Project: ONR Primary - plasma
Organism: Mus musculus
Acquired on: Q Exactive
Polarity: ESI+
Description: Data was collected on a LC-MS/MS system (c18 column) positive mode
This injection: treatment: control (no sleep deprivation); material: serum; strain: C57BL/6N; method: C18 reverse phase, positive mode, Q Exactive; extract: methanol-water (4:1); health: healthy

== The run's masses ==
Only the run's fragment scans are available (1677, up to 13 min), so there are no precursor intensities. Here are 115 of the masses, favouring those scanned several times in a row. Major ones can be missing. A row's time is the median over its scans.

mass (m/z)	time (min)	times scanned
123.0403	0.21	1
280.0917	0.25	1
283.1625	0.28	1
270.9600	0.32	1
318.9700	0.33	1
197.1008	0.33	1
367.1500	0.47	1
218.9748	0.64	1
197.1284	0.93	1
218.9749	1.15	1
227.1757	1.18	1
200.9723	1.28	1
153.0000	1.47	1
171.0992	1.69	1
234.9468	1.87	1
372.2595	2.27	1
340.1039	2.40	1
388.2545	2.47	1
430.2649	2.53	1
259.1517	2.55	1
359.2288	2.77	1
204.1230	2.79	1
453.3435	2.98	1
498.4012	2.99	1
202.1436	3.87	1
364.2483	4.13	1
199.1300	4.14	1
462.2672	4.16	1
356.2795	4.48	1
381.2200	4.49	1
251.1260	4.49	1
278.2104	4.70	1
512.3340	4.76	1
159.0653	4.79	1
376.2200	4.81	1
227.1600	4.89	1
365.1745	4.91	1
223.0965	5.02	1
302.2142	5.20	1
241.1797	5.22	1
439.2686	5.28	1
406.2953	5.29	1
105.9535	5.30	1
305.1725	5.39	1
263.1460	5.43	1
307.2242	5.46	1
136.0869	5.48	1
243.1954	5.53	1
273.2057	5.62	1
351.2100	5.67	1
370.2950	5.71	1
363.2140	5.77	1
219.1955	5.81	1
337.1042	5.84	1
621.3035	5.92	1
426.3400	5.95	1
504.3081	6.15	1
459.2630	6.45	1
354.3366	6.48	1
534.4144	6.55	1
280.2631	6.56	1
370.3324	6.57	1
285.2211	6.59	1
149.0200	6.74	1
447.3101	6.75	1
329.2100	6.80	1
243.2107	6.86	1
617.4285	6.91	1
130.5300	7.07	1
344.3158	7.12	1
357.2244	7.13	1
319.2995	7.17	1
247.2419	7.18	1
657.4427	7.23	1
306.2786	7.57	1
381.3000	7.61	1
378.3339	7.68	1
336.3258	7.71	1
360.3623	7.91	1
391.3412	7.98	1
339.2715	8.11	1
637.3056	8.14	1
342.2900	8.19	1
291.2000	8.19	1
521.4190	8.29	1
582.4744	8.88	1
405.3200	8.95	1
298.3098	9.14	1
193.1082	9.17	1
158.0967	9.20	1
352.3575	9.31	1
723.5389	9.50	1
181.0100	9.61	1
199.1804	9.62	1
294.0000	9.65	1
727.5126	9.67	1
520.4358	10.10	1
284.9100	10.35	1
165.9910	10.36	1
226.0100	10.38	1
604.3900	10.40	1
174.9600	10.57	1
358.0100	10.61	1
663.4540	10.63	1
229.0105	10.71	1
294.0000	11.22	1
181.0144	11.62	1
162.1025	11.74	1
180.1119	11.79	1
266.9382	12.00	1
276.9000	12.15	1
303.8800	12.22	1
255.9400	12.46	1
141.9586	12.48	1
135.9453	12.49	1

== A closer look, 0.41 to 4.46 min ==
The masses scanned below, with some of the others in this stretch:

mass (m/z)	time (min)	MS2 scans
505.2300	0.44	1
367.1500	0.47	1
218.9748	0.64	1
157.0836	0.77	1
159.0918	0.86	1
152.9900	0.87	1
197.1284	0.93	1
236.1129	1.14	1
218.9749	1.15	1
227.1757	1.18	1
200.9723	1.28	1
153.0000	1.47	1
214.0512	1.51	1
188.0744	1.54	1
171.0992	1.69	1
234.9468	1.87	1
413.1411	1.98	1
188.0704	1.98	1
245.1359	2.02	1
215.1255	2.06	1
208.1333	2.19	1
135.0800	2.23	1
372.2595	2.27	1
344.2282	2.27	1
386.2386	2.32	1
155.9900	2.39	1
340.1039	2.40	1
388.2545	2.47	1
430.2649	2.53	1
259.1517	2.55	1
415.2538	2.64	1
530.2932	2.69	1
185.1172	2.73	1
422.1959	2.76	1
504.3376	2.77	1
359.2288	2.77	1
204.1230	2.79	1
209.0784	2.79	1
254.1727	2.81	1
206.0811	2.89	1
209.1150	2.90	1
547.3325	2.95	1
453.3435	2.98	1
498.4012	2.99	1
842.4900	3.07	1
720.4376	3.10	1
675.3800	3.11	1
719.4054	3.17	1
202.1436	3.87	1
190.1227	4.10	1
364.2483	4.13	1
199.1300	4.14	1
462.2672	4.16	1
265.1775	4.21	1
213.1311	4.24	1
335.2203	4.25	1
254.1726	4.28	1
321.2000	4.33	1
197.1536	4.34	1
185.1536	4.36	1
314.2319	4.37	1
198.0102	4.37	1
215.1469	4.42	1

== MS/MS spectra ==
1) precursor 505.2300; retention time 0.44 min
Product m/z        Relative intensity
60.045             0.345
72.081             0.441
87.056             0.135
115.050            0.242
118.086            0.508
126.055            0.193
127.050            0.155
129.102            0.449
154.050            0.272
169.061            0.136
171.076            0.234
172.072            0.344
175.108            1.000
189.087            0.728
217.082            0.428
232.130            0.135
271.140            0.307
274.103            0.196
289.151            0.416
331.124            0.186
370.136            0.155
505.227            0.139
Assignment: Low-mass fragments fit 172.072 C6H10N3O3+, 171.076 C7H11N2O3+, 169.061 C7H9N2O3+, 154.050 C7H8NO3+, 129.102 C6H13N2O+, 127.050 C5H7N2O2+, 126.055 C6H8NO2+, 118.086 C5H12NO2+, 115.050 C4H7N2O2+, 87.056 C3H7N2O+, 72.081 C4H10N+, 60.045 C2H6NO+. No formula scored well. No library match.

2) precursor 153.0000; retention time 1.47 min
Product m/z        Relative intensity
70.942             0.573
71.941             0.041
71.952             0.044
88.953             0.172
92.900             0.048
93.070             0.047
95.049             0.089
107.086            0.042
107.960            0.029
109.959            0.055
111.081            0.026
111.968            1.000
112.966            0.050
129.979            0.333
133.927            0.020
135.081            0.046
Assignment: Reads as inorganic or metal-containing ion.

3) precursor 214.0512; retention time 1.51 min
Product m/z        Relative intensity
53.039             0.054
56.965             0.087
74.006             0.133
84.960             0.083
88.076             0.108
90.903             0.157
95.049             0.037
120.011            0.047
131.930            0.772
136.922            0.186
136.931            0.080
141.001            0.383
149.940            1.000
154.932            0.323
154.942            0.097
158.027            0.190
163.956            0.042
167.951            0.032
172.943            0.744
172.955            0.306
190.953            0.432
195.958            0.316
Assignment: Reads as metal adduct ion.

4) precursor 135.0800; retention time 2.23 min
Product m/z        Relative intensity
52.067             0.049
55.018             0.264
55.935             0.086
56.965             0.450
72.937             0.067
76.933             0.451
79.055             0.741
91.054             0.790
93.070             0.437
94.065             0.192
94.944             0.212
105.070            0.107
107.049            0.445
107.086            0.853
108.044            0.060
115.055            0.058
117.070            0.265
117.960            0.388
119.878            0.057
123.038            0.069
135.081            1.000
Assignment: The ion is C9H11O+. A better scan would help confirm this.
Peak formulas, by exact mass:
  55.018 C3H3O+ loss of C6H8
  79.055 C6H7+ loss of C3H4O
  91.054 C7H7+ loss of C2H4O
  93.070 C7H9+ loss of C2H2O
  105.070 C8H9+ loss of CH2O
  107.049 C7H7O+ loss of C2H4
  107.086 C8H11+ loss of CO
  117.070 C9H9+ loss of H2O
  135.081 precursor
Structure candidates for C9H10O [M+H]+, most likely first:
  2-Phenylpropanal, CC(C=O)c1ccccc1 0.18
  Cinnamic alcohol, OCC=Cc1ccccc1 0.06
  nona-3,7-dien-5-yn-2-one, CC=CC#CC=CC(C)=O 0.05
  none of these 0.71

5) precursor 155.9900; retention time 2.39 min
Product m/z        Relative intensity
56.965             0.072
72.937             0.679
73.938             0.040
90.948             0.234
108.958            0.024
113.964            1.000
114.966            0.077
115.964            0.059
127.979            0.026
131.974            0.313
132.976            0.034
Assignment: Reads as inorganic or metal-containing ion.

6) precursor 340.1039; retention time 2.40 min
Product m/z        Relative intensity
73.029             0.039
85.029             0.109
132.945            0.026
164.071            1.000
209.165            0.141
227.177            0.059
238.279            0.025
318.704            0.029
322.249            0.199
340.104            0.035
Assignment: Low-mass fragments fit 85.029 C4H5O2+. No formula scored well. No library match.

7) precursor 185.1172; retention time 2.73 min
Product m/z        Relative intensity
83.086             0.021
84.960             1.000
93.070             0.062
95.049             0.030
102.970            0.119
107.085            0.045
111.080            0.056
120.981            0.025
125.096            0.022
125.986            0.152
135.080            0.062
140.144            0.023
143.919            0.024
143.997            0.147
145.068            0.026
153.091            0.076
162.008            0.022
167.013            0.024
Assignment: Ion formula probably C10H17O3+. A better scan would help confirm this. Much of the strong signal is not assigned to this ion.

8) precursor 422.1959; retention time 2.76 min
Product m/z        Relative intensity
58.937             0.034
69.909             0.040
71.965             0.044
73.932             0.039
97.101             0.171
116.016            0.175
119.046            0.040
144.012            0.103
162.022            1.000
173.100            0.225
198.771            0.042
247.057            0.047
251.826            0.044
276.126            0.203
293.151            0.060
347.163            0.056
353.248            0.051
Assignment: C17H32N3O7S+; most likely C17H31N3O7S as [M+H]+. No structure assigned.
Peak formulas, by exact mass:
  97.101 C7H13+
  116.016 C4H6NOS+
  119.046 C3H7N2O3+
  144.012 C5H6NO2S+
  162.022 C5H8NO3S+
  173.100 C9H17OS+
  276.126 C12H22NO4S+
  347.163 C15H27N2O5S+ loss of C2H5NO2
Structure candidates for C17H31N3O7S [M+H]+, most likely first:
  CCCCC(CCO)SCC(NC(=O)CCC(N)C(=O)O)C(=O)NCC(=O)O (in silico) 0.10
  CCCC(C)(CCO)SCC(NC(=O)CCC(N)C(=O)O)C(=O)NCC(=O)O 0.08
  CCCCCC(CO)SCC(NC(=O)CCC(N)C(=O)O)C(=O)NCC(=O)O (in silico) 0.06
  CCCCCC(O)CSCC(NC(=O)CCC(N)C(=O)O)C(=O)NCC(=O)O (in silico) 0.05
  none of these 0.71

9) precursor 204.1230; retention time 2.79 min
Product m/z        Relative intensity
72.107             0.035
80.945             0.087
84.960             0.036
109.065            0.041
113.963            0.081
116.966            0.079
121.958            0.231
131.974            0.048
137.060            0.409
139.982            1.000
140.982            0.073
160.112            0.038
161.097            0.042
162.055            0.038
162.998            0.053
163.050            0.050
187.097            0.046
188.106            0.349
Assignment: The ion is C9H18NO4+. A better scan would help confirm this. Much of the strong signal is not assigned to this ion.

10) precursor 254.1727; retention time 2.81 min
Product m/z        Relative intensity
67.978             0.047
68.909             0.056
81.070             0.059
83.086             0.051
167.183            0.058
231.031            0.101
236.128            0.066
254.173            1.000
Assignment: The ion is C12H25NNaO3+. This ion alone may not settle the call.

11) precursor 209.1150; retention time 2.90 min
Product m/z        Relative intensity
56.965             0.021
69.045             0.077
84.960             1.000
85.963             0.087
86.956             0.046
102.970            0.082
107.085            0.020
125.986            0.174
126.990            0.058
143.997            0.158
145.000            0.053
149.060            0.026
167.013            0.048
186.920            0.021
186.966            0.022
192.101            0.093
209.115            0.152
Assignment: Ion formula probably C10H18NaO3+. This spectrum alone may not be enough to confirm it. Much of the strong signal is not assigned to this ion.

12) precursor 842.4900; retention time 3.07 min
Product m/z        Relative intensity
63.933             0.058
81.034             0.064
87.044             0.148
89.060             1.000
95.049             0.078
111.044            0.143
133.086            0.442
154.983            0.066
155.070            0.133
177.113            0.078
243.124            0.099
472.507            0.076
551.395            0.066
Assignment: Low-mass fragments fit 155.070 C8H11O3+, 133.086 C6H13O3+, 111.044 C6H7O2+, 95.049 C6H7O+, 89.060 C4H9O2+, 87.044 C4H7O2+, 81.034 C5H5O+. Possible markers: 133.086 (polyethylene glycol unit), 89.060 (polyethylene glycol unit). No formula scored well. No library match.

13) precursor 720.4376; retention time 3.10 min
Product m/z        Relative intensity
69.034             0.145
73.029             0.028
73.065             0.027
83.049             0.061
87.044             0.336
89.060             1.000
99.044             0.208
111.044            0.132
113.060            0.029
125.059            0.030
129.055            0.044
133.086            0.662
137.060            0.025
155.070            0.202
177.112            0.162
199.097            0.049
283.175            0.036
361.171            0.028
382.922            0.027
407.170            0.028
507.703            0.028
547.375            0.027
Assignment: Ion formula probably C32H66NO16+. This spectrum alone may not be enough to confirm it.
Peak formulas, by exact mass:
  69.034 C4H5O+
  83.049 C5H7O+
  87.044 C4H7O2+
  89.060 C4H9O2+
  99.044 C5H7O2+
  111.044 C6H7O2+
  129.055 C6H9O3+
  133.086 C6H13O3+
  155.070 C8H11O3+
  177.112 C8H17O4+
  199.097 C10H15O4+

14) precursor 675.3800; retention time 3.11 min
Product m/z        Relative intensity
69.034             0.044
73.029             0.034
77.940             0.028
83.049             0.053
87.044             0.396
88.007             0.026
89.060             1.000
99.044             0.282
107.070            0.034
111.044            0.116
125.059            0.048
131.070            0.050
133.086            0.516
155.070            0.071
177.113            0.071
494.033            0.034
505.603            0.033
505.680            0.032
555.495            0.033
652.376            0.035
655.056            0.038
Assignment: C30H59O16+; most likely C30H58O16 as [M+H]+. No structure assigned.
Peak formulas, by exact mass:
  69.034 C4H5O+
  83.049 C5H7O+
  87.044 C4H7O2+
  89.060 C4H9O2+
  99.044 C5H7O2+
  111.044 C6H7O2+
  125.059 C7H9O2+
  131.070 C6H11O3+
  133.086 C6H13O3+
  155.070 C8H11O3+
  177.113 C8H17O4+
Structure candidates for C30H58O16 [M+H]+, most likely first:
  OCCOCCOCCOCCOCCOCCOC1COC2C(OCCOCCOCCOCCOCCOCCO)COC12 (in silico) 0.07
  OCCOCCOCCOCCOCCOCCOCCOC1COC2C(OCCOCCOCCOCCOCCO)COC12 (in silico) 0.04
  none of these 0.89

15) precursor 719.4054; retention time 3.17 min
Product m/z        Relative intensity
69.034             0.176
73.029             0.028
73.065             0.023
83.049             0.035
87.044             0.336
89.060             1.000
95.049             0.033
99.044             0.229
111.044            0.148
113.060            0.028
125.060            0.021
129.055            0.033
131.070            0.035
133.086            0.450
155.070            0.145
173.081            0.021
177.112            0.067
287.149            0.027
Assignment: Ion formula probably C32H63O17+. This ion alone may not settle the call.
Peak formulas, by exact mass:
  69.034 C4H5O+
  87.044 C4H7O2+
  89.060 C4H9O2+
  99.044 C5H7O2+
  111.044 C6H7O2+
  133.086 C6H13O3+
  155.070 C8H11O3+
  177.112 C8H17O4+

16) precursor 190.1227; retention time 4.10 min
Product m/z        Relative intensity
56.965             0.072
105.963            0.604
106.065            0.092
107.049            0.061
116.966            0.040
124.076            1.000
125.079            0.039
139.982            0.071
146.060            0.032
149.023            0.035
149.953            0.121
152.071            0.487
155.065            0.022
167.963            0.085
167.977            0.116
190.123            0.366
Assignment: Ion formula probably C12H16NO+. This spectrum alone may not be enough to confirm it.

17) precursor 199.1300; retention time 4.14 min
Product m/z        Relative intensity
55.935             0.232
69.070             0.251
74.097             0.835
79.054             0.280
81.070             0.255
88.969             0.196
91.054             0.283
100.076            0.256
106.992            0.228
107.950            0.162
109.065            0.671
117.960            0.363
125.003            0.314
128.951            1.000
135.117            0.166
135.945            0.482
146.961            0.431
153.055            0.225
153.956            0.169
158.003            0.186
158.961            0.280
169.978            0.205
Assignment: No formula scored well. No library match.

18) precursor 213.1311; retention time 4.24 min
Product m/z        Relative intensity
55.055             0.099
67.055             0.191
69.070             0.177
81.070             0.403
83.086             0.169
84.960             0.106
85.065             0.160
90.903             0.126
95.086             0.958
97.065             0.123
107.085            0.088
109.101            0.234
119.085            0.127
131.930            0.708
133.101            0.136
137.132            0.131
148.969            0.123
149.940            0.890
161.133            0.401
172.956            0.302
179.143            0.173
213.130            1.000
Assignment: Ion formula probably C12H21OS+. This ion alone may not settle the call.
Peak formulas, by exact mass:
  55.055 C4H7+
  67.055 C5H7+
  69.070 C5H9+
  81.070 C6H9+
  83.086 C6H11+
  85.065 C5H9O+
  95.086 C7H11+
  97.065 C6H9O+
  107.085 C8H11+
  109.101 C8H13+
  119.085 C9H11+
  133.101 C10H13+
  137.132 C10H17+ loss of C2H4OS
  161.133 C12H17+
  179.143 C12H19O+ loss of H2S
  213.130 precursor

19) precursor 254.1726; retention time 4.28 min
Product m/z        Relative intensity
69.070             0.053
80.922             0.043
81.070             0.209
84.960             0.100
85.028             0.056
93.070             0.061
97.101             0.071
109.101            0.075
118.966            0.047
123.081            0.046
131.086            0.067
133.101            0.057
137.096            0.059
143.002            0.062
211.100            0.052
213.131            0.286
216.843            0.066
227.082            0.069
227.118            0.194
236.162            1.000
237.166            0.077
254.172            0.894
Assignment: Ion formula probably C12H25NNaO3+. A better scan would help confirm this.
Peak formulas, by exact mass:
  69.070 C5H9+
  81.070 C6H9+
  85.028 C4H5O2+
  93.070 C7H9+
  97.101 C7H13+
  109.101 C8H13+
  123.081 C8H11O+
  131.086 C10H11+
  133.101 C10H13+
  137.096 C9H13O+
  236.162 C12H23NNaO2+ loss of H2O
  254.172 precursor

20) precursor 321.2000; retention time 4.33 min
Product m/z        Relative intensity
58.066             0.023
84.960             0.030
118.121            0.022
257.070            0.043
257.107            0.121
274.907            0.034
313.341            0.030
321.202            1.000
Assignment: Neutral losses: C8H13NO5 to 118.121. Low-mass fragments fit 58.066 C3H8N+. No formula scored well. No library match.

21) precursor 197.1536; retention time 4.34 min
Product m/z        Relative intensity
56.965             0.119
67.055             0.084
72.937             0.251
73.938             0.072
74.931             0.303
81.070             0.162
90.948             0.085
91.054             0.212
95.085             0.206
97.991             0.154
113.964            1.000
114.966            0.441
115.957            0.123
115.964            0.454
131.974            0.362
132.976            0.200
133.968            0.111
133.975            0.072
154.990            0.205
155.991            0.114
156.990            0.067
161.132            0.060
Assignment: Ion formula probably C12H21O2+. Much of the strong signal is not assigned to this ion.

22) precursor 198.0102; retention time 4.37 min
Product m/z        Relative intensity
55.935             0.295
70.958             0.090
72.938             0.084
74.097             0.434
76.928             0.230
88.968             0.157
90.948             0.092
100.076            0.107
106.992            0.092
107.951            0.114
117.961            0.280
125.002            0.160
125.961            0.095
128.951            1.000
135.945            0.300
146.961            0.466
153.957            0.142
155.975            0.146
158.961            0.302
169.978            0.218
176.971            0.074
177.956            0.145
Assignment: Reads as inorganic or metal-containing ion.

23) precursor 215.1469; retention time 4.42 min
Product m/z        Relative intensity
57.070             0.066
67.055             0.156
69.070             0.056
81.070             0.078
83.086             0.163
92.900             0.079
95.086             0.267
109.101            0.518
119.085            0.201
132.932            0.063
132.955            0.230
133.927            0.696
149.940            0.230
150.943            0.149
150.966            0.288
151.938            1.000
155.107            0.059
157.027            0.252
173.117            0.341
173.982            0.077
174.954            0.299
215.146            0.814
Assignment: The ion is C12H23OS+. A better scan would help confirm this. Much of the strong signal is not assigned to this ion.

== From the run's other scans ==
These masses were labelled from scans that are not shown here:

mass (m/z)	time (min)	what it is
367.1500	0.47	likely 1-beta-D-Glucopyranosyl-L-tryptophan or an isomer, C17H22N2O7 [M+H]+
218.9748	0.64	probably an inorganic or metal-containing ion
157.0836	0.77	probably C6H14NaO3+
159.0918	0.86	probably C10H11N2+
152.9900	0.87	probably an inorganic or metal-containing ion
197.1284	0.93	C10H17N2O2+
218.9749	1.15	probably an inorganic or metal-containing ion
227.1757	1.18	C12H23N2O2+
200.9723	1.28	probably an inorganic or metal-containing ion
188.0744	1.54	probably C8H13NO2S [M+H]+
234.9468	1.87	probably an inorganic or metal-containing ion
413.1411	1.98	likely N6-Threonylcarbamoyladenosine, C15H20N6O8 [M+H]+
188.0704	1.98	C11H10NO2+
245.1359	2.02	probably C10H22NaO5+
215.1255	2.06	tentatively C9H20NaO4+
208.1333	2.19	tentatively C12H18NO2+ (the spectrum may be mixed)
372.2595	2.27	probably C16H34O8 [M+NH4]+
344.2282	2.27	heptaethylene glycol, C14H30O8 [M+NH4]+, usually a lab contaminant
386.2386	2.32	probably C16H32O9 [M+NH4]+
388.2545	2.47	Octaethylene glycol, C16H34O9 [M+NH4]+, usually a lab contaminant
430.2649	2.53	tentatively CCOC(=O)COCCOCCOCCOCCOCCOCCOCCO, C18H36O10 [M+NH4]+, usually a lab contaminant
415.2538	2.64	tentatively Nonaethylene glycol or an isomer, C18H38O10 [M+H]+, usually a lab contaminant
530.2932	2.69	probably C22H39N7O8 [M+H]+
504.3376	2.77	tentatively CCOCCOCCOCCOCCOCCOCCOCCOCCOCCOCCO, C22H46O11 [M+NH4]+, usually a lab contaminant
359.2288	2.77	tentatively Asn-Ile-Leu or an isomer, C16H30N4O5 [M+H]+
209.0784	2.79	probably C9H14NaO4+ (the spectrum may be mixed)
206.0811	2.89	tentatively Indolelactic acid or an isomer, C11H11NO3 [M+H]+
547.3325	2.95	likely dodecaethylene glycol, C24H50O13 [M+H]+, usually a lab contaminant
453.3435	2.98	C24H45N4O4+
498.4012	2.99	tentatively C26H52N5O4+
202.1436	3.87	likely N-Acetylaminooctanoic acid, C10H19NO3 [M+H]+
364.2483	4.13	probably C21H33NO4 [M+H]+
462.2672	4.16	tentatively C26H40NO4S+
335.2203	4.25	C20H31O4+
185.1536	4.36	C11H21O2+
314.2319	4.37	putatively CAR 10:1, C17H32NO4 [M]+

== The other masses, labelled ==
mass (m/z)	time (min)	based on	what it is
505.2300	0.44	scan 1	unlabelled
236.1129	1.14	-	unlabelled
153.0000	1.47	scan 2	probably an inorganic or metal-containing ion
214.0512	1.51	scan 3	probably a metal adduct ion
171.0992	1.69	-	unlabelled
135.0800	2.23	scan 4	probably C9H11O+
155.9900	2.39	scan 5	probably an inorganic or metal-containing ion
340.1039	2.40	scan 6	unlabelled
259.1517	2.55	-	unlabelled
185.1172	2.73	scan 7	tentatively C10H17O3+ (the spectrum may be mixed)
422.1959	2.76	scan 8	probably C17H31N3O7S [M+H]+
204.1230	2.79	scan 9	probably C9H18NO4+ (the spectrum may be mixed)
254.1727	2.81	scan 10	probably C12H25NNaO3+
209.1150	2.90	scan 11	tentatively C10H18NaO3+ (the spectrum may be mixed)
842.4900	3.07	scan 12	unlabelled
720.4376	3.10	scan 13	tentatively C32H66NO16+
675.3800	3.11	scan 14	probably C30H58O16 [M+H]+, in a PEG-type series, so probably a contaminant
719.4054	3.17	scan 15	tentatively C32H63O17+, in a PEG-type series, so probably a contaminant
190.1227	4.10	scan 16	tentatively C12H16NO+
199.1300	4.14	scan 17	unlabelled
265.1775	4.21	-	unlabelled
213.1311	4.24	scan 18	tentatively C12H21OS+
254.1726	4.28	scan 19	tentatively C12H25NNaO3+
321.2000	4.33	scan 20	unlabelled
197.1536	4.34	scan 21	tentatively C12H21O2+ (the spectrum may be mixed)
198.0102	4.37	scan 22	probably an inorganic or metal-containing ion
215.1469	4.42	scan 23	probably C12H23OS+ (the spectrum may be mixed)